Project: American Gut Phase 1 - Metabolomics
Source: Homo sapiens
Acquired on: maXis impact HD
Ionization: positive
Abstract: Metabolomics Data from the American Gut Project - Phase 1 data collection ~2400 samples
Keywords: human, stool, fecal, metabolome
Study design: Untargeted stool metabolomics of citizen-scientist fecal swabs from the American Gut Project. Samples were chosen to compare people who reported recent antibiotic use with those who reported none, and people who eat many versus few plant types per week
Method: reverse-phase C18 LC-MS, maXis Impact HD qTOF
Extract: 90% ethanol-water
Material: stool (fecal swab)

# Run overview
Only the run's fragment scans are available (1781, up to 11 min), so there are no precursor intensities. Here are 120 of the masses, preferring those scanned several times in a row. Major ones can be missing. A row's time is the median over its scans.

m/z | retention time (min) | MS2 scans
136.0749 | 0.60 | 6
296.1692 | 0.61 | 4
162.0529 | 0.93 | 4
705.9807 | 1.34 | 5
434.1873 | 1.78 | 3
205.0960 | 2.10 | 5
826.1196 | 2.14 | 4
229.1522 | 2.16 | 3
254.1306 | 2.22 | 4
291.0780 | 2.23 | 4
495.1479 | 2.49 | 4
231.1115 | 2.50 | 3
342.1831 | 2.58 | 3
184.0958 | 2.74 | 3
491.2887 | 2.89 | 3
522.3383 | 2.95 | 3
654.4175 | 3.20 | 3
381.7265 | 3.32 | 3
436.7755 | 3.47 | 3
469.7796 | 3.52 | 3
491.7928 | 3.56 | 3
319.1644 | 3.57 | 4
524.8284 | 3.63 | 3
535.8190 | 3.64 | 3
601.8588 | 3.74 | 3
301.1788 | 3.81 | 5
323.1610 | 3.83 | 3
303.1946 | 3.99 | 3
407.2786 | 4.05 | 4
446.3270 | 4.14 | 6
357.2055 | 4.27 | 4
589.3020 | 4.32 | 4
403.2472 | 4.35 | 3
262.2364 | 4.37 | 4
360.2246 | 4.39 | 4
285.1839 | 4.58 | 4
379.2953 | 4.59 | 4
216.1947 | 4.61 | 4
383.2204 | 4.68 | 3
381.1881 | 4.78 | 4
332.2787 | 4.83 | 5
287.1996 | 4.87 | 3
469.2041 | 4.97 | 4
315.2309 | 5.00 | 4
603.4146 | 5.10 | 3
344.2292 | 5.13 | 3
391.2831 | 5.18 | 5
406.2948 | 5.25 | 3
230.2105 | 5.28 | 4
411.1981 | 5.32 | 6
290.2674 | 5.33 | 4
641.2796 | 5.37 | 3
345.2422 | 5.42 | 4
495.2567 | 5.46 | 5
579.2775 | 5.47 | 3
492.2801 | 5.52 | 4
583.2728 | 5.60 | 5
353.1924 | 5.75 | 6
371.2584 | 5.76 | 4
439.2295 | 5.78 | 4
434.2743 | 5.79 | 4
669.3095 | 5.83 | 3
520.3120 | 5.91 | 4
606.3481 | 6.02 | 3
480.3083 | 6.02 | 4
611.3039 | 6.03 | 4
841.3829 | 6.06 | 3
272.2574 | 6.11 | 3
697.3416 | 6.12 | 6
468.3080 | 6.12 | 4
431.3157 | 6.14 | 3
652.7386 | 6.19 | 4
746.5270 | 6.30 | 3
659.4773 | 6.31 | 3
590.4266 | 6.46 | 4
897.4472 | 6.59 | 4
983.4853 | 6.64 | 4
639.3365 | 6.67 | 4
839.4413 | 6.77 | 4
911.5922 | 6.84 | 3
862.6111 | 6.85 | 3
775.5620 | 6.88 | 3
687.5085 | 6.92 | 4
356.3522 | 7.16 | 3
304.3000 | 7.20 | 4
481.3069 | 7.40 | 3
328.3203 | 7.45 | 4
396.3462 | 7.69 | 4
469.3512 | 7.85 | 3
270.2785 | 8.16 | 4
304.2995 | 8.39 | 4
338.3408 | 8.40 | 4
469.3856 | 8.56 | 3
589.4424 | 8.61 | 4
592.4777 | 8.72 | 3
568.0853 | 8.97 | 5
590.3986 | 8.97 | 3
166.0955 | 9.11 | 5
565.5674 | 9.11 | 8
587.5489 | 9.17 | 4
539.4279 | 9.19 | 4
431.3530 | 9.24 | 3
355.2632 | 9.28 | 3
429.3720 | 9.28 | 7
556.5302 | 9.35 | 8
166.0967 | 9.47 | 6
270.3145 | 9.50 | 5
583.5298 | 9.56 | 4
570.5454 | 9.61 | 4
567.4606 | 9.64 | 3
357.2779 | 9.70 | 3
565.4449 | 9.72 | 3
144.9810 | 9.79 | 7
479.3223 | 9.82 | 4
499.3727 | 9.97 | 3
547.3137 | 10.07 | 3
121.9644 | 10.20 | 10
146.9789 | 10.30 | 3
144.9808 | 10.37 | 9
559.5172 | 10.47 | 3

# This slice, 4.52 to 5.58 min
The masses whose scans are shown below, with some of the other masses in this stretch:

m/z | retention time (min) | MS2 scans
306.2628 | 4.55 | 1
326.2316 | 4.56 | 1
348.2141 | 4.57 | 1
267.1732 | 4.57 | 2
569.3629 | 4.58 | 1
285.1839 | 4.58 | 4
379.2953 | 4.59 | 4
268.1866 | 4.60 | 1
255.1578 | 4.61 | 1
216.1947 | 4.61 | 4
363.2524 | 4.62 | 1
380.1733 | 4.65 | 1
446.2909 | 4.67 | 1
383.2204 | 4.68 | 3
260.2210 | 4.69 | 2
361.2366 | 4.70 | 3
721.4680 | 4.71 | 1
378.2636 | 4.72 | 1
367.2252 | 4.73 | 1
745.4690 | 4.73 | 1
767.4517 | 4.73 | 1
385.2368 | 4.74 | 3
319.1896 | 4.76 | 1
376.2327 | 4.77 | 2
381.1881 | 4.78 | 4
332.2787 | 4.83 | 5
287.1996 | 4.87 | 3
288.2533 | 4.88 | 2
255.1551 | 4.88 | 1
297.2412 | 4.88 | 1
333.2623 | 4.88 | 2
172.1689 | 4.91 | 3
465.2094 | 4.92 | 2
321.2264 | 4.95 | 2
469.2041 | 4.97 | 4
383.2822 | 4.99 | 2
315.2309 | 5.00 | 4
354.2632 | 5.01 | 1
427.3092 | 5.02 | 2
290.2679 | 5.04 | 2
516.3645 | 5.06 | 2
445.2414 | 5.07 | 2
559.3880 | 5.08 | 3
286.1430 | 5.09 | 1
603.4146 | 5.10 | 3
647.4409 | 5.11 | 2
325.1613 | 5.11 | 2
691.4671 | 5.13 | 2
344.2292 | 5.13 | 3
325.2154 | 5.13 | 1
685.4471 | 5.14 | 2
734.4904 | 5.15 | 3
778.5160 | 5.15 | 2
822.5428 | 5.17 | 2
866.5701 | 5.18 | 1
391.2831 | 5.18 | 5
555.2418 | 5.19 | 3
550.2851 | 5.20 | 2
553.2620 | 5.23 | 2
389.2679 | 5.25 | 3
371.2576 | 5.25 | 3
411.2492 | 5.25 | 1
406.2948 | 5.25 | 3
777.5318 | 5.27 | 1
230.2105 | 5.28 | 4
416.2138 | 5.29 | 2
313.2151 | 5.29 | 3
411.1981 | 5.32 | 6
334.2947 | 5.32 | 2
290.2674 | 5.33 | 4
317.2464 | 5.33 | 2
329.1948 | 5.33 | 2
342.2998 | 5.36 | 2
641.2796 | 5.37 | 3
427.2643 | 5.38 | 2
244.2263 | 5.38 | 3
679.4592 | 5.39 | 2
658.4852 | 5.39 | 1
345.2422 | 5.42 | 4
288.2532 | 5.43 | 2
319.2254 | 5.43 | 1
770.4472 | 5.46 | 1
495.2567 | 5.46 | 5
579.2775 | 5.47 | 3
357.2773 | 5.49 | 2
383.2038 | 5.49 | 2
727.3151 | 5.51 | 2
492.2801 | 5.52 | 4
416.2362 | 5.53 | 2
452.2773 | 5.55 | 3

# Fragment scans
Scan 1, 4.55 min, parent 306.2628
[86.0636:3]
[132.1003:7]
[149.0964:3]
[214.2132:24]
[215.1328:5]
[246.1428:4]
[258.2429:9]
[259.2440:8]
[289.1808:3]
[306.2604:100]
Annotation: Best ion formula, uncertain: C16H36NO4+. A better scan would help confirm this.

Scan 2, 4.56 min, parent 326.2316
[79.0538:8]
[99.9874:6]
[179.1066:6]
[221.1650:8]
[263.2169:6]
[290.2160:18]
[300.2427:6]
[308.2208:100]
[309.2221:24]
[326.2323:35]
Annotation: Ion formula C18H32NO4+; adduct and structure open.
Peaks: 326.2323 C18H32NO4+ precursor; 308.2208 C18H30NO3+; 179.1066 C11H15O2+; 79.0538 C6H7+

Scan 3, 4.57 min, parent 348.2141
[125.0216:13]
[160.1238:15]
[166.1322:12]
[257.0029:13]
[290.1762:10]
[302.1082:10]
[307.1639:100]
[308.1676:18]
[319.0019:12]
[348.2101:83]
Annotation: Ion formula C18H31NNaO4+; adduct and structure open. This ion alone may not settle the call. Much of the strong signal is not assigned to this ion.

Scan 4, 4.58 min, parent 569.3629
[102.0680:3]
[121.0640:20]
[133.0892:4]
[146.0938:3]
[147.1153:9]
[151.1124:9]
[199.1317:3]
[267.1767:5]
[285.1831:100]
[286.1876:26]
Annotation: [2M+H]+ of C19H24O2; a weak lead is Androsta-1,4-Dien-3,17-Dione, CC12C=CC(=O)C=C1CCC1C2CCC2(C)C(=O)CCC12 or something close to it. This ion alone may not settle the call.
Peaks: 285.1831 C19H25O2+; 147.1153 C11H15+; 121.0640 C8H9O+

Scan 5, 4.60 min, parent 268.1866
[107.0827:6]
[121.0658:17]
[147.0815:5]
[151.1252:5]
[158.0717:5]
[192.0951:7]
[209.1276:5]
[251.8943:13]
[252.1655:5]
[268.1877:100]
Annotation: Best ion formula, uncertain: C13H27NNaO3+. This ion alone may not settle the call.

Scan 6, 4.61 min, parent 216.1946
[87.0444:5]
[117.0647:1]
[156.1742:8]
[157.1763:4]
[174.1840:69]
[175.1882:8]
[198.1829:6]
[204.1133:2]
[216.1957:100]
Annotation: C12H26NO2+; most likely C12H25NO2 as [M+H]+. No structure assigned. Likely class: Carboxylic acids and derivatives.
Peaks: 216.1957 C12H26NO2+ precursor; 198.1829 C12H24NO+; 174.1840 C10H24NO+; 156.1742 C10H22N+; 87.0444 C4H7O2+
Structure candidates for C12H25NO2 [M+H]+, most likely first: CCCCCCCCN(CCO)C(C)=O (in silico), p=0.20; other, p=0.80

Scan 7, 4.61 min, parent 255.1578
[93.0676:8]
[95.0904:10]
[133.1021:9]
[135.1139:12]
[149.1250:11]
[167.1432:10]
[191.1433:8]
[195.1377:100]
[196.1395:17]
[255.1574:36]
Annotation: Ion formula C12H24NaO4+; adduct and structure open. A better scan would help confirm this.
Peaks: 255.1574 C12H24NaO4+ precursor; 195.1377 C12H19O2+

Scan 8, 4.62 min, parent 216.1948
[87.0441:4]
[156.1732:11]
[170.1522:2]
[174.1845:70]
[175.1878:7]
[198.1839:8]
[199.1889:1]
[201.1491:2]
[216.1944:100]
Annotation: C12H26NO2+; most likely C12H25NO2 as [M+H]+. No structure assigned.
Peaks: 216.1944 C12H26NO2+ precursor; 198.1839 C12H24NO+; 174.1845 C10H24NO+; 156.1732 C10H22N+; 87.0441 C4H7O2+
Structure candidates for C12H25NO2 [M+H]+, most likely first: CCCCCCCCN(CCO)C(C)=O (in silico), p=0.20; other, p=0.80

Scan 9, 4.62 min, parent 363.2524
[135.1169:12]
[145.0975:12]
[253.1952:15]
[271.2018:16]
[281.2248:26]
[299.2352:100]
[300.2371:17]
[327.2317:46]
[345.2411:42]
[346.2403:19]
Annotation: C22H35O4+; most likely C22H34O4 as [M+H]+. No structure assigned.
Peaks: 345.2411 C22H33O3+; 327.2317 C22H31O2+; 299.2352 C21H31O+; 281.2248 C21H29+; 253.1952 C19H25+; 135.1169 C10H15+

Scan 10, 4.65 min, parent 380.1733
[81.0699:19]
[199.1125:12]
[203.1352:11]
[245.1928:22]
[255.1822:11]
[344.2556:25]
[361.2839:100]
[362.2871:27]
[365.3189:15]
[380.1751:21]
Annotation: Small ions: 81.0699 C6H9+. No formula scored well. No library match.

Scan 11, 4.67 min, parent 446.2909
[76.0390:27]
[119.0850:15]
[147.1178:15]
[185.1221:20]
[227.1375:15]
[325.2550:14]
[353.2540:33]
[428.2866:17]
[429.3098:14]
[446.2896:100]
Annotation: Best ion formula, uncertain: C26H40NO5+.

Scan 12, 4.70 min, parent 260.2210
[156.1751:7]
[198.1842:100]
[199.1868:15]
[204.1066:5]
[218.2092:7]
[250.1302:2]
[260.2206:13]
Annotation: C14H30NO3+; most likely C14H29NO3 as [M+H]+. No structure assigned. A better scan would help confirm this.
Peaks: 260.2206 C14H30NO3+ precursor; 218.2092 C12H28NO2+; 198.1842 C12H24NO+
Structure candidates for C14H29NO3 [M+H]+, most likely first: N-[2-(2-hydroxyethoxy)ethyl]decanamide, CCCCCCCCCC(=O)NCCOCCO, p=0.14; N-[2-(2-hydroxyethoxy)ethyl]-N-octylacetamide, CCCCCCCCN(CCOCCO)C(C)=O, p=0.05; N-[3-(2-hydroxyethoxy)propyl]nonanamide, CCCCCCCCC(=O)NCCCOCCO, p=0.04; other, p=0.77

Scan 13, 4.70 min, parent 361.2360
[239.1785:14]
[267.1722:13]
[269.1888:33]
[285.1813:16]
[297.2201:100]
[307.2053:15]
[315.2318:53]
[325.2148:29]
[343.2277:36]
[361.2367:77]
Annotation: Ion formula C22H33O4+; adduct and structure open.
Peaks: 361.2367 C22H33O4+ precursor; 325.2148 C22H29O2+; 315.2318 C21H31O2+; 307.2053 C22H27O+; 297.2201 C21H29O+; 269.1888 C19H25O+; 267.1722 C19H23O+; 239.1785 C18H23+

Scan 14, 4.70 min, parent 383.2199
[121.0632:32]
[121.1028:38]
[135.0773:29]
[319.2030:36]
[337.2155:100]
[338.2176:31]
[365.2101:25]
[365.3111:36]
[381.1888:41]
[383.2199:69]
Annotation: Best ion formula, uncertain: C24H31O4+. A better scan would help confirm this.

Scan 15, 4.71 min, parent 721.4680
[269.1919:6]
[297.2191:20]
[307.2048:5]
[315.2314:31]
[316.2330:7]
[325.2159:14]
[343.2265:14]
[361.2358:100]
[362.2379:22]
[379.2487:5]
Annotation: Best ion formula, uncertain: C44H65O8+.
Peaks: 361.2358 C22H33O4+; 343.2265 C22H31O3+; 325.2159 C22H29O2+; 315.2314 C21H31O2+; 307.2048 C22H27O+; 297.2191 C21H29O+

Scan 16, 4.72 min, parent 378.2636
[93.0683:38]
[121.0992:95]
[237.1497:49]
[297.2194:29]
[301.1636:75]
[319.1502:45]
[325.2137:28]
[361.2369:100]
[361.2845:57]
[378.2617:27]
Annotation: Ion formula C22H36NO4+; adduct and structure open. Much of the strong signal is not assigned to this ion.

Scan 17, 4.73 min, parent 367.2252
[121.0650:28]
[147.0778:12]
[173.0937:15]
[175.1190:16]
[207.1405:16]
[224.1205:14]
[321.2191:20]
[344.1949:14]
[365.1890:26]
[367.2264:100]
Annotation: Best ion formula, uncertain: C24H31O3+. A better scan would help confirm this.

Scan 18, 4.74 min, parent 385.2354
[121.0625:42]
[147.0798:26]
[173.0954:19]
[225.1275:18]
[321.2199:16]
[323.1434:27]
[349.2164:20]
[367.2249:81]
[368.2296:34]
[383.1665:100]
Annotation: C24H33O4+; most likely C24H32O4 as [M+H]+. No structure assigned.

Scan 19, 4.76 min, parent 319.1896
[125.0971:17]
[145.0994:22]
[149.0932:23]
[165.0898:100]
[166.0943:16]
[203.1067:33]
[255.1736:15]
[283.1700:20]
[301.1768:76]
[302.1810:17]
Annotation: Ion formula C19H27O4+; adduct and structure open.
Peaks: 301.1768 C19H25O3+; 255.1736 C18H23O+; 203.1067 C13H15O2+; 165.0898 C10H13O2+; 145.0994 C11H13+

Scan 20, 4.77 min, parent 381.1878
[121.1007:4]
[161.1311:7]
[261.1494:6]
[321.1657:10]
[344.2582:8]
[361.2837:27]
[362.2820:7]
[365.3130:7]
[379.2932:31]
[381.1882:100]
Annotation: C18H30NaO7+; most likely C18H30O7 as [M+Na]+. No structure assigned.

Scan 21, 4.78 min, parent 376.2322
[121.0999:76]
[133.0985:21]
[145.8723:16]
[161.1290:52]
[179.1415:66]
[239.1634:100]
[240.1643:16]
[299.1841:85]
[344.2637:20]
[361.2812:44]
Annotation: Elutes with scan 20, and the two masses fit one molecule, C18H30O7, as [M+Na]+ there and [M+NH4]+ here. So this ion is probably C18H34NO7+.
Peaks: 299.1841 C16H27O5+; 239.1634 C14H23O3+; 179.1415 C12H19O+; 121.0999 C9H13+

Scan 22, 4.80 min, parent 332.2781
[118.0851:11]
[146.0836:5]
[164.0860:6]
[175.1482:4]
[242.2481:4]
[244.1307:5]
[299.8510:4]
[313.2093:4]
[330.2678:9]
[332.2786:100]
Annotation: Best ion formula, uncertain: C18H38NO4+. A better scan would help confirm this.

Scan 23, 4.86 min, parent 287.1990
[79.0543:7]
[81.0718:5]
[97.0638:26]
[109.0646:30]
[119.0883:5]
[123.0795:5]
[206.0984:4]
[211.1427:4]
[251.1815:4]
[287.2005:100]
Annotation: Ion formula C19H27O2+; adduct and structure open. Likely class: Steroids and steroid derivatives.
Peaks: 287.2005 C19H27O2+ precursor; 123.0795 C8H11O+; 109.0646 C7H9O+; 97.0638 C6H9O+; 79.0543 C6H7+
Structure candidates for C19H26O2 [M+H]+, most likely first: 4-Androstene-3,17-dione, CC12CCC3C(CCC4=CC(=O)CCC43C)C1CCC2=O, p=0.26; CC1C(=O)CCC2C1CC1C2CCC2=CC(=O)CCC21C, p=0.13; CC12CCC3C(=C1CCC2O)CCC1=CC(=O)CCC13C, p=0.05; CC12CCCC1C1CCC3=CC(=O)CCC3(C)C1CC2=O, p=0.03; CC12CCC(=O)C=C1CCC1C3CCCC(=O)C3CCC12, p=0.03; other, p=0.50

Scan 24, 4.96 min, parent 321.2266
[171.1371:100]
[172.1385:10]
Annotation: C16H33O6+; most likely C16H32O6 as [M+H]+. No structure assigned.
Peaks: 171.1371 C10H19O2+
Structure candidates for C16H32O6 [M+H]+, most likely first: 2-[2-[2-(2-hydroxyethoxy)ethoxy]ethoxy]ethyl octanoate, CCCCCCCC(=O)OCCOCCOCCOCCO, p=0.46; other, p=0.54

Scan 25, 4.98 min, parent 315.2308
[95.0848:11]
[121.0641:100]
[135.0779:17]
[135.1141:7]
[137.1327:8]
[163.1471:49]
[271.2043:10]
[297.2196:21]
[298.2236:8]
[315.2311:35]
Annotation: C21H31O2+; most likely C21H30O2 as [M+H]+. No structure assigned.
Peaks: 315.2311 C21H31O2+ precursor; 297.2196 C21H29O+; 271.2043 C19H27O+; 163.1471 C12H19+; 137.1327 C10H17+; 121.0641 C8H9O+; 95.0848 C7H11+
Structure candidates for C21H30O2 [M+H]+, most likely first: CC(O)C1CCC2C3CCC4=CC(=O)C=CC4(C)C3CCC12C (in silico), p=0.11; CCC1(O)CCC2C3CCC4=CC(=O)C=CC4(C)C3CCC21C, p=0.06; other, p=0.83

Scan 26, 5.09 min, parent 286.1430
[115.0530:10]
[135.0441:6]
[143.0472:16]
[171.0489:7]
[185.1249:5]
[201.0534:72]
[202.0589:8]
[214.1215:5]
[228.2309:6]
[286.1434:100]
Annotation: Ion formula C17H20NO3+; adduct and structure open.
Peaks: 286.1434 C17H20NO3+ precursor; 214.1215 C14H16NO+; 201.0534 C12H9O3+; 135.0441 C8H7O2+; 115.0530 C9H7+

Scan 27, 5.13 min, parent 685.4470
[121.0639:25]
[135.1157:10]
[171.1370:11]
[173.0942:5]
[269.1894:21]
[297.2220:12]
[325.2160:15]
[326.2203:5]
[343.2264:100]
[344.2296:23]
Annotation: Ion formula C44H61O6+; adduct and structure open.
Peaks: 343.2264 C22H31O3+; 325.2160 C22H29O2+; 269.1894 C19H25O+; 173.0942 C12H13O+; 171.1370 C10H19O2+; 135.1157 C10H15+; 121.0639 C8H9O+

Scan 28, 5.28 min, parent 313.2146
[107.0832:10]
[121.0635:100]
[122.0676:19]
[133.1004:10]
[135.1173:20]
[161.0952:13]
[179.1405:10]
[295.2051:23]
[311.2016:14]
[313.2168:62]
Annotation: Tentative formulas, best first: C21H29O2+, score 0.66. If C21H29O2+: assigned product ions: 295.2051 C21H27O+, 161.0952 C11H13O+, 133.1004 C10H13+, 121.0635 C8H9O+. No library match.

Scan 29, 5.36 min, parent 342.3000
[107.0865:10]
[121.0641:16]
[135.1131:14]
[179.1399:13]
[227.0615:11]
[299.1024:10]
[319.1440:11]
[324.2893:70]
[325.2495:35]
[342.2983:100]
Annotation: Ion formula C20H40NO3+; adduct and structure open.

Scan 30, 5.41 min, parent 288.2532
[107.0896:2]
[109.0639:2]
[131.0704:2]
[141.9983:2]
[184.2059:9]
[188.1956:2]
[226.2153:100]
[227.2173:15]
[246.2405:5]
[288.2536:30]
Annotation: C16H34NO3+; most likely C16H33NO3 as [M+H]+. No structure assigned. Likely class: Carboxylic acids and derivatives.
Peaks: 288.2536 C16H34NO3+ precursor; 246.2405 C14H32NO2+; 226.2153 C14H28NO+; 184.2059 C12H26N+

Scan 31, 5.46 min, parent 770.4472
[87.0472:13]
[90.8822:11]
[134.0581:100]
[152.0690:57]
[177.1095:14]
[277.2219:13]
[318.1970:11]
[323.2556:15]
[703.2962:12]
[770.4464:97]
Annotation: C43H64NO11+; most likely C43H63NO11 as [M+H]+. No structure assigned.

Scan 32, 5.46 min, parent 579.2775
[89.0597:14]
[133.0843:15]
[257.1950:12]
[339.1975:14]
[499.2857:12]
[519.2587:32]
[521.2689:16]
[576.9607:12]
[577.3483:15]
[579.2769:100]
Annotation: Best ion formula, uncertain: C28H44NaO11+.

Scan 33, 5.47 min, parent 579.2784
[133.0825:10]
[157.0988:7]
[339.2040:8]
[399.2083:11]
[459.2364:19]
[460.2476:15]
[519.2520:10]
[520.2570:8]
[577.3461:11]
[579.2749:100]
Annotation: Best ion formula, uncertain: C28H44NaO11+. A better scan would help confirm this.

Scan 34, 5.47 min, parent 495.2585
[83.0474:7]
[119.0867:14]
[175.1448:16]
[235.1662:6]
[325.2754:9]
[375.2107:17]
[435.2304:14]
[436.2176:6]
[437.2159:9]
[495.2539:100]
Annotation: Best ion formula, uncertain: C24H40NaO9+. A better scan would help confirm this.

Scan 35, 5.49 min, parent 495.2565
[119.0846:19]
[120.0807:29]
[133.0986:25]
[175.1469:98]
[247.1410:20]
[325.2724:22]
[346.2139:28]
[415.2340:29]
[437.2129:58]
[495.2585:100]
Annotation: Small ions: 120.0807 C8H10N+, 119.0846 C9H11+. No formula scored well. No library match.

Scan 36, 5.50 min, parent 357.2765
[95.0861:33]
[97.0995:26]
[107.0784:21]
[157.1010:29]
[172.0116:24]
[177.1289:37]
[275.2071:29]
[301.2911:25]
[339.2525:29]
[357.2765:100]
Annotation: Ion formula C24H37O2+; adduct and structure open. A better scan would help confirm this.

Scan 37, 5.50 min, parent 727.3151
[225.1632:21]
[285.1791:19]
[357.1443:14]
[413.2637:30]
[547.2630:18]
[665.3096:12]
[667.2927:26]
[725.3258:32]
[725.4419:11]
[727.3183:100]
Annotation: Precursor loses C2H4O2 to 667.2927. No formula scored well. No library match.

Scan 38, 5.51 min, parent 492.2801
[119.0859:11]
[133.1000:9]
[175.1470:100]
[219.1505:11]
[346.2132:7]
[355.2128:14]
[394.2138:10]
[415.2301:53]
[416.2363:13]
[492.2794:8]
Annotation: C23H42NO10+; most likely C23H38O10 as [M+NH4]+. No structure assigned. A better scan would help confirm this.
Peaks: 492.2794 C23H42NO10+ precursor; 415.2301 C21H35O8+; 355.2128 C22H29NO3+•; 175.1470 C13H19+; 133.1000 C10H13+

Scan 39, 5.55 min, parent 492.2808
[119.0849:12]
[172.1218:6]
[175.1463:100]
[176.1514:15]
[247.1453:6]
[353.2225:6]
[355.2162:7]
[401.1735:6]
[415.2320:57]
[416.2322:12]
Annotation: C23H42NO10+; most likely C23H38O10 as [M+NH4]+. No structure assigned.
Peaks: 415.2320 C21H35O8+; 247.1453 C19H19+; 175.1463 C13H19+; 119.0849 C9H11+
Structure candidates for C23H38O10 [M+NH4]+, most likely first: (4,6,7,9-tetraacetyloxy-5-propyldecan-2-yl) acetate, CCCC(C(CC(C)OC(C)=O)OC(C)=O)C(OC(C)=O)C(CC(C)OC(C)=O)OC(C)=O, p=0.09; CCCC(CC(CC(CC(CC(C)OC(C)=O)OC(C)=O)OC(C)=O)OC(C)=O)OC(C)=O (in silico), p=0.05; other, p=0.86

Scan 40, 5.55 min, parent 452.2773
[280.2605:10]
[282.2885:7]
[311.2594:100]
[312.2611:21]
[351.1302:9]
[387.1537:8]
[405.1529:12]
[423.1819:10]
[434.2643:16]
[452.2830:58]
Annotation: Precursor loses H2O to 434.2643. No formula scored well. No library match.

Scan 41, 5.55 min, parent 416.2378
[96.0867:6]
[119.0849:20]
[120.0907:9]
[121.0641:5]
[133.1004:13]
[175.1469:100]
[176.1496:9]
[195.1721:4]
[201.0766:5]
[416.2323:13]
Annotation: Best ion formula, uncertain: C23H34N3O2S+.
Peaks: 416.2323 C23H34N3O2S+ precursor; 175.1469 C13H19+; 133.1004 C10H13+; 121.0641 C8H9O+; 119.0849 C9H11+

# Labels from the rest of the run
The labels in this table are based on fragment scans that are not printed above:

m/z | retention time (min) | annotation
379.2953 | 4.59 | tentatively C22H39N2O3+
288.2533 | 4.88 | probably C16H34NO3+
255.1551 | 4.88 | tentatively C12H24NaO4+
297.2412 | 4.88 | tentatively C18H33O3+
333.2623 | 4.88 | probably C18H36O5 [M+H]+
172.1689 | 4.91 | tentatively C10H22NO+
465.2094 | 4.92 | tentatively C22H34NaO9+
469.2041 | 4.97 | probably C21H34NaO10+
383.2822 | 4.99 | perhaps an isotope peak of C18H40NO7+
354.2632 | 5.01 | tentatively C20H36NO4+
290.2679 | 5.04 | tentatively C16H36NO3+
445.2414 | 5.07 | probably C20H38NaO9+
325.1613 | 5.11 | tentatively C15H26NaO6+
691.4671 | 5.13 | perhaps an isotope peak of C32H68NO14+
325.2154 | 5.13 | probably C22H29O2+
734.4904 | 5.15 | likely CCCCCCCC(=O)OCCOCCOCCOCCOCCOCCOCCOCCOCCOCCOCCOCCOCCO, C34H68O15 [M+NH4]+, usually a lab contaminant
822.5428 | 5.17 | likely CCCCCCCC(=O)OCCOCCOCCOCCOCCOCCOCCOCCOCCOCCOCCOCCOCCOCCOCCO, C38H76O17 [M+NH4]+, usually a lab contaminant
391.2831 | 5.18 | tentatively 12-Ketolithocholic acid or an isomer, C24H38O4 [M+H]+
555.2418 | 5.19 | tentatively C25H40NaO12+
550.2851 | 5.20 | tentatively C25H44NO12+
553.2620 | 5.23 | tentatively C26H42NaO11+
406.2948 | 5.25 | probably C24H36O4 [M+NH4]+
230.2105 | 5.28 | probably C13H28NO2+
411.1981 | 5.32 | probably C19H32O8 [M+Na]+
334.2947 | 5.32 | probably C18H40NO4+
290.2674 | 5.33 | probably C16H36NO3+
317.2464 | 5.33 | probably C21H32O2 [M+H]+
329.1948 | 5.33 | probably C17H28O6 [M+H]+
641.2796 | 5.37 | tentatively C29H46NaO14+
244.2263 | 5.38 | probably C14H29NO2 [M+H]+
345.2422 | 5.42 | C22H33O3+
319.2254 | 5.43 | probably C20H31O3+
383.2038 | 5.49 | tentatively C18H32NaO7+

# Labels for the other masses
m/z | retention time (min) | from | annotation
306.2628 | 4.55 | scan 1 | tentatively C16H36NO4+
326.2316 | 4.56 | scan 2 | C18H32NO4+
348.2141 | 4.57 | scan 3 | probably C18H31NNaO4+ (the spectrum may be mixed)
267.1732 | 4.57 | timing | probably [M+H-H2O]+ of the molecule that gives 569.3629 (tentatively Androsta-1,4-Dien-3,17-Dione or an isomer)
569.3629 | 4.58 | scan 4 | tentatively Androsta-1,4-Dien-3,17-Dione or an isomer, C19H24O2 [2M+H]+
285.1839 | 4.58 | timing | probably [M+H]+ of the molecule that gives 569.3629 (tentatively Androsta-1,4-Dien-3,17-Dione or an isomer)
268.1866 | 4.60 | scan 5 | tentatively C13H27NNaO3+
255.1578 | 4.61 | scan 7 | probably C12H24NaO4+
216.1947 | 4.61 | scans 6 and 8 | probably C12H25NO2 [M+H]+
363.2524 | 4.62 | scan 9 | probably C22H34O4 [M+H]+
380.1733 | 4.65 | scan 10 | unknown
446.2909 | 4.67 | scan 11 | tentatively C26H40NO5+
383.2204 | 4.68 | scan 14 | tentatively C24H31O4+
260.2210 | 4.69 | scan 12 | probably C14H29NO3 [M+H]+
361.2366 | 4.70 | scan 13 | C22H33O4+
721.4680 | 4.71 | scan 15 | tentatively C44H65O8+
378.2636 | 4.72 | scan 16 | probably C22H36NO4+ (the spectrum may be mixed)
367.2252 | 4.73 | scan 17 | tentatively C24H31O3+
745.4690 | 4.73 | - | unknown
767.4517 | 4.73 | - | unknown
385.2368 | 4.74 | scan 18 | probably C24H32O4 [M+H]+
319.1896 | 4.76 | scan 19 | C19H27O4+
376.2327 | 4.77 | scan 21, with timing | probably [M+NH4]+ of the molecule that gives 381.1881 (C18H30O7)
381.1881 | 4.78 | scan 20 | probably C18H30O7 [M+Na]+
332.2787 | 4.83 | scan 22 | tentatively C18H38NO4+
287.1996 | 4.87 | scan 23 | C19H27O2+
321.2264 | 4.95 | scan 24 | probably C16H32O6 [M+H]+
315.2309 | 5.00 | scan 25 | probably C21H30O2 [M+H]+
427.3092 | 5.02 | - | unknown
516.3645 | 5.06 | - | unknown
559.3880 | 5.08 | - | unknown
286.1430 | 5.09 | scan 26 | C17H20NO3+
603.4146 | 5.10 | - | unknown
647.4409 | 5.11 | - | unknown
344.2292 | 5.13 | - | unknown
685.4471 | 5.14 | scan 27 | C44H61O6+
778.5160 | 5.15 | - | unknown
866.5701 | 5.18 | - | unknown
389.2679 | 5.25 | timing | probably [M+H]+ of the molecule that gives 406.2948 (C24H36O4)
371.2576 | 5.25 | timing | probably [M+H-H2O]+ of the molecule that gives 406.2948 (C24H36O4)
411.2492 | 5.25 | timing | probably [M+Na]+ of the molecule that gives 406.2948 (C24H36O4)
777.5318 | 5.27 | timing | probably [2M+H]+ of the molecule that gives 406.2948 (C24H36O4)
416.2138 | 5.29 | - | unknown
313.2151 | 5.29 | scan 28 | unknown
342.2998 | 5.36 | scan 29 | probably C20H40NO3+
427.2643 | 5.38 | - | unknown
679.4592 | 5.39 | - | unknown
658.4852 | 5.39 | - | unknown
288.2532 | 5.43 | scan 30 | probably C16H33NO3 [M+H]+
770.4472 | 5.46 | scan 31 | probably C43H63NO11 [M+H]+
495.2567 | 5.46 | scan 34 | tentatively C24H40NaO9+
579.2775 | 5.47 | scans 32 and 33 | tentatively C28H44NaO11+
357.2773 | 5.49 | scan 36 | probably C24H37O2+
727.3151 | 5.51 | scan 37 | unknown
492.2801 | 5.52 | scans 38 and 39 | probably C23H38O10 [M+NH4]+
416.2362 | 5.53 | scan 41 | tentatively C23H34N3O2S+
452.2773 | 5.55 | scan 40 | unknown

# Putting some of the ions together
- At 4.58 min, 3 masses probably come from one molecule, tentatively Androsta-1,4-Dien-3,17-Dione or an isomer (C19H24O2): 569.3629 [2M+H]+, 285.1839 [M+H]+ and 267.1732 [M+H-H2O]+.
- At 4.78 min, 2 masses probably come from one molecule, C18H30O7: 381.1881 [M+Na]+ and 376.2327 [M+NH4]+.
- At 5.25 min, 5 masses probably come from one molecule, C24H36O4: 406.2948 [M+NH4]+, 389.2679 [M+H]+, 411.2492 [M+Na]+, 371.2576 [M+H-H2O]+ and 777.5318 [2M+H]+.